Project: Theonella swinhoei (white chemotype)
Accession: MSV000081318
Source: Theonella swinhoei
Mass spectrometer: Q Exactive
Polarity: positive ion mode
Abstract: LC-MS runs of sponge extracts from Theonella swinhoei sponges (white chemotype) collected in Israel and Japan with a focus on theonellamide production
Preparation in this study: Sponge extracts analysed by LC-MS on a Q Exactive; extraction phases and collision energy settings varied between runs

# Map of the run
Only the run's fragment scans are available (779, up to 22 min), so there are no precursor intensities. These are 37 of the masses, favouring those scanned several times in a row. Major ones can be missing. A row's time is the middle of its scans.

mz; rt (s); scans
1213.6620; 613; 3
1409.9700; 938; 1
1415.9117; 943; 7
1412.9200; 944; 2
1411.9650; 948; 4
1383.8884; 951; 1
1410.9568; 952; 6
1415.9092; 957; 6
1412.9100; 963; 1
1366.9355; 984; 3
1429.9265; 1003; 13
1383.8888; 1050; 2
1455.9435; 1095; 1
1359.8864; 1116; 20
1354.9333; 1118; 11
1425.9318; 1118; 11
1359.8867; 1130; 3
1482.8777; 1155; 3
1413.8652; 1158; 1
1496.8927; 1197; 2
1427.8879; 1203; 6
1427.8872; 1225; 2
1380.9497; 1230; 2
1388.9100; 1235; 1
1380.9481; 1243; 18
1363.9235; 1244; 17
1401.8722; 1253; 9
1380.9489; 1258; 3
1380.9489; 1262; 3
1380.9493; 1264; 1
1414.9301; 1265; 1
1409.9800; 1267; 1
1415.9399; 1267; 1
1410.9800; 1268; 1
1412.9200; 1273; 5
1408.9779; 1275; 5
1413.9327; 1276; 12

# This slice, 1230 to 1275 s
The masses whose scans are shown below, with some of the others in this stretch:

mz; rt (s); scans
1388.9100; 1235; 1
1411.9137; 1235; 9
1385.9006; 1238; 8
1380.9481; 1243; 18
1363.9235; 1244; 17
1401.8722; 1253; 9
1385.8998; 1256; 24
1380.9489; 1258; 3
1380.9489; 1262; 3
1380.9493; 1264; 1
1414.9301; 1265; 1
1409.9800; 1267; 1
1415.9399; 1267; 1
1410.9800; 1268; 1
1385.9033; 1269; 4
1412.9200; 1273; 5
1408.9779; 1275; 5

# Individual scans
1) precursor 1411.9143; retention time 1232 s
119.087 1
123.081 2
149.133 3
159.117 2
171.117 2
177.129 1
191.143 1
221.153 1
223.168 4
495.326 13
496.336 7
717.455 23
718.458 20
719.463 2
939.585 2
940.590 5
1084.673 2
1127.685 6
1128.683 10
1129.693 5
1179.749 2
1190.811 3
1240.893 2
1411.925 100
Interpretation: Ion formula probably C78H132NaO20+. Confidence 0.72.
Peak assignments: 119.087: C9H11+; 149.133: C11H17+; 159.117: C12H15+; 171.117: C13H15+; 177.129: C12H17O+; 191.143: C13H19O+; 221.153: C12H22NaO2+; 496.336: C35H44O2+•; 1127.685: C61H100NaO17+; 1179.749: C64H107O19+; 1411.925: precursor

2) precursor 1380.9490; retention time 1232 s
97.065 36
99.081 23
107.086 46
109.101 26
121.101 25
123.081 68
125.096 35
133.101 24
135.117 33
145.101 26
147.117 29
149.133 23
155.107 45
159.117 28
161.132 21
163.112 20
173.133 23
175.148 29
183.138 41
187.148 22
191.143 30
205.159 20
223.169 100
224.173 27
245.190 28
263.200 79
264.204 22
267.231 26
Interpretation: Ion formula probably C76H134NO20+. Confidence 0.78.
Peak assignments: 97.065: C6H9O+; 99.081: C6H11O+; 107.086: C8H11+; 109.101: C8H13+; 121.101: C9H13+; 125.096: C8H13O+; 133.101: C10H13+; 135.117: C10H15+; 145.101: C11H13+; 147.117: C11H15+; 149.133: C11H17+; 155.107: C9H15O2+; 159.117: C12H15+; 163.112: C11H15O+; 173.133: C13H17+; 183.138: C11H19O2+; 191.143: C13H19O+; 205.159: C14H21O+; 245.190: C17H25O+

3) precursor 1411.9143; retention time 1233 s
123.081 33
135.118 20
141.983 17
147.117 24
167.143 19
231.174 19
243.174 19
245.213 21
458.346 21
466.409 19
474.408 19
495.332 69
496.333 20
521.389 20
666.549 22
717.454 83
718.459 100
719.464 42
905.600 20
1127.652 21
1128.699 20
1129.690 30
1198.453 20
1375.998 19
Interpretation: Ion formula probably C78H132NaO20+. A better scan would help confirm this. Some main peaks are unassigned, so the spectrum may be mixed.

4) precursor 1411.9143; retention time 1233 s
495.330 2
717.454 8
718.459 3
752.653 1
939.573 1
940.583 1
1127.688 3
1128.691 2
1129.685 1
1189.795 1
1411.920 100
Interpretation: Ion formula probably C78H132NaO20+.

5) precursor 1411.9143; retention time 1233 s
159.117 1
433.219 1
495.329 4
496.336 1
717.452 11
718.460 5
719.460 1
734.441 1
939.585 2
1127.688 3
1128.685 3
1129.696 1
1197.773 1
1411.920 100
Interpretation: Ion formula probably C78H132NaO20+.

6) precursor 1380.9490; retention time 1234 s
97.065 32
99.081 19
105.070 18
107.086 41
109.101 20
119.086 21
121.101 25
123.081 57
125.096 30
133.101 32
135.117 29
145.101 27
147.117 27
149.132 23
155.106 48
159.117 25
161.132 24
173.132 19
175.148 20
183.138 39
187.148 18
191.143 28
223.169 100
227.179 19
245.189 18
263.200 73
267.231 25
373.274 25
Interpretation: Ion formula probably C76H134NO20+. Confidence 0.78.
Peak assignments: 97.065: C6H9O+; 99.081: C6H11O+; 105.070: C8H9+; 107.086: C8H11+; 109.101: C8H13+; 119.086: C9H11+; 121.101: C9H13+; 125.096: C8H13O+; 133.101: C10H13+; 135.117: C10H15+; 147.117: C11H15+; 149.132: C11H17+; 155.106: C9H15O2+; 159.117: C12H15+; 175.148: C13H19+; 183.138: C11H19O2+; 191.143: C13H19O+; 373.274: C24H37O3+

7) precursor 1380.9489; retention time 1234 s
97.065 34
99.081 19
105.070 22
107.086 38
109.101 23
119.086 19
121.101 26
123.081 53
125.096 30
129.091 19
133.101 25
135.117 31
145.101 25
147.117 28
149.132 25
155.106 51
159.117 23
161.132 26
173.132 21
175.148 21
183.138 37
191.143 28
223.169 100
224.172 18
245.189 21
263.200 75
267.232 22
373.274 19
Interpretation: Ion formula probably C76H134NO20+. Confidence 0.78.
Peak assignments: 97.065: C6H9O+; 99.081: C6H11O+; 105.070: C8H9+; 107.086: C8H11+; 109.101: C8H13+; 119.086: C9H11+; 121.101: C9H13+; 125.096: C8H13O+; 129.091: C7H13O2+; 133.101: C10H13+; 135.117: C10H15+; 145.101: C11H13+; 147.117: C11H15+; 149.132: C11H17+; 155.106: C9H15O2+; 159.117: C12H15+; 161.132: C12H17+; 173.132: C13H17+; 183.138: C11H19O2+; 267.232: C17H31O2+; 373.274: C24H37O3+

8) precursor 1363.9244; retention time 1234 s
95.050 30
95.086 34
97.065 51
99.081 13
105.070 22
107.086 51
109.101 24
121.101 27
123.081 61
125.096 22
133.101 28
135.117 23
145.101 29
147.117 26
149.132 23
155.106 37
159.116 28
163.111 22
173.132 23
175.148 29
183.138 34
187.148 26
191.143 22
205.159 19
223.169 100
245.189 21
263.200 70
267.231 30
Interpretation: Ion formula probably C76H131O20+. Confidence 0.75.
Peak assignments: 95.050: C6H7O+; 95.086: C7H11+; 97.065: C6H9O+; 99.081: C6H11O+; 105.070: C8H9+; 107.086: C8H11+; 109.101: C8H13+; 121.101: C9H13+; 125.096: C8H13O+; 133.101: C10H13+; 135.117: C10H15+; 145.101: C11H13+; 147.117: C11H15+; 149.132: C11H17+; 155.106: C9H15O2+; 163.111: C11H15O+; 173.132: C13H17+; 175.148: C13H19+; 191.143: C13H19O+; 205.159: C14H21O+

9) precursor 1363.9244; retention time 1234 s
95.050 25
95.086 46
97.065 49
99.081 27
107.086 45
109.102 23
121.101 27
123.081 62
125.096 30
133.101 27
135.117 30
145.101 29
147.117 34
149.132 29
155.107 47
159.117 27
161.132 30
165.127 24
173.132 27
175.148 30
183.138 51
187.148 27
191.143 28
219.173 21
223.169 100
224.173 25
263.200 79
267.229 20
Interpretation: Ion formula probably C76H131O20+. Confidence 0.75.
Peak assignments: 95.050: C6H7O+; 95.086: C7H11+; 97.065: C6H9O+; 99.081: C6H11O+; 107.086: C8H11+; 109.102: C8H13+; 121.101: C9H13+; 125.096: C8H13O+; 133.101: C10H13+; 135.117: C10H15+; 145.101: C11H13+; 147.117: C11H15+; 149.132: C11H17+; 155.107: C9H15O2+; 159.117: C12H15+; 161.132: C12H17+; 165.127: C11H17O+; 173.132: C13H17+; 175.148: C13H19+; 187.148: C14H19+; 191.143: C13H19O+

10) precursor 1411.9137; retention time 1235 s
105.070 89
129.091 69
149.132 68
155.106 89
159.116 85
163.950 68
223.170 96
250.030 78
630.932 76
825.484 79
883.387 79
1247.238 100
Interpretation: Ion formula probably C78H132NaO20+. A better scan would help confirm this.

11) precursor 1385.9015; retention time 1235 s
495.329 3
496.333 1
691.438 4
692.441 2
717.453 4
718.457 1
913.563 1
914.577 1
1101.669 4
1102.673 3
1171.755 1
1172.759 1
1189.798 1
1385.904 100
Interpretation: Likely formula C76H130O20 ([M+Na]+, ion C76H130NaO20+).

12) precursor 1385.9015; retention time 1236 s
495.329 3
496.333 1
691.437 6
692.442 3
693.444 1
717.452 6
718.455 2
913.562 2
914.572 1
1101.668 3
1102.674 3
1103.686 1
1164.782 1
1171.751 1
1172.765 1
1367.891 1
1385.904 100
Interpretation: Likely formula C76H130O20 ([M+Na]+, ion C76H130NaO20+).

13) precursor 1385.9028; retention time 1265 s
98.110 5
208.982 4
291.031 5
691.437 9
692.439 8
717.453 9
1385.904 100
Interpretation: Ion formula probably C76H130NaO20+. A better scan would help confirm this.

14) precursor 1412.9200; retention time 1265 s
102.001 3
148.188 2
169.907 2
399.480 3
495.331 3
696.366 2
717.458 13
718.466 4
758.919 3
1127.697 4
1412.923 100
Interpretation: Ion formula probably C78H132NaO20+. The selected precursor is its M+1 isotope peak.

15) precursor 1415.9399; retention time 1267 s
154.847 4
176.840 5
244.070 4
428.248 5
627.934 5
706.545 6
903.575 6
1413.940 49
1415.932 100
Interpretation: Ion formula probably C78H134NaO20+. The selected precursor is its M+2 isotope peak. Confidence 0.73.

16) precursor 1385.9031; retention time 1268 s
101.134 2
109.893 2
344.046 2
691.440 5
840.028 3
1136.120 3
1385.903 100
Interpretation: Ion formula probably C76H130NaO20+. A better scan would help confirm this.

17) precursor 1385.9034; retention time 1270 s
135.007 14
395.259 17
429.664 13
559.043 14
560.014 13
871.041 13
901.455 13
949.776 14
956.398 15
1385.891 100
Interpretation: Ion formula probably C76H130NaO20+. A better scan would help confirm this.

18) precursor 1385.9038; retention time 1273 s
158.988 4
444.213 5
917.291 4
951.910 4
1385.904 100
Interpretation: Ion formula probably C76H130NaO20+. A better scan would help confirm this. Confidence 0.74.
Chance of each structure for C76H130O20 [M+Na]+: 22% hurghadolide A, COC1CC(C)OC(CCC(C)C(O)C(C)C2OC(=O)C=CC(C)=CCC(O)CC3C=CCC(CC(OC)C(C)C(O)CC(O)C(C)C(C(C)C(O)C(C)CCC4CC(OC)CC(C)O4)OC(=O)C(C)=CCC(O)CC4C=CCC(CC(OC)C(C)C(O)CC(O)C2C)O4)O3)C1; 78% not listed
Peak assignments: 444.213: C23H33NaO7+•; 1385.904: precursor

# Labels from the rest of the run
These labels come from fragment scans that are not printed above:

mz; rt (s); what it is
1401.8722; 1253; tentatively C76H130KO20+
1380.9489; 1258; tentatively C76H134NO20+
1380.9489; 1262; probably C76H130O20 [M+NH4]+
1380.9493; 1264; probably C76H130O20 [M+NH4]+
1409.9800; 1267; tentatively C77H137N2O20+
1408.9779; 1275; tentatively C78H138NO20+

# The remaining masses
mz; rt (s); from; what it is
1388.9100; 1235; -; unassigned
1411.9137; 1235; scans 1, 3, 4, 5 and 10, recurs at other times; tentatively C78H132NaO20+ (perhaps background, or a peak's tail)
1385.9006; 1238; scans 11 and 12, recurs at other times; probably C76H130O20 [M+Na]+ (perhaps background, or a peak's tail)
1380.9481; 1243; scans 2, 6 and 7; tentatively C76H134NO20+
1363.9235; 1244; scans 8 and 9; tentatively C76H131O20+
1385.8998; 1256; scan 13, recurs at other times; tentatively C76H130NaO20+ (perhaps background, or a peak's tail)
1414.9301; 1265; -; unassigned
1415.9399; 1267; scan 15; perhaps an isotope peak of C78H134NaO20+
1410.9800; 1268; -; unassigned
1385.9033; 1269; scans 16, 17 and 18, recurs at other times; tentatively C76H130NaO20+ (perhaps background, or a peak's tail)
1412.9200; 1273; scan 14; perhaps an isotope peak of C78H132NaO20+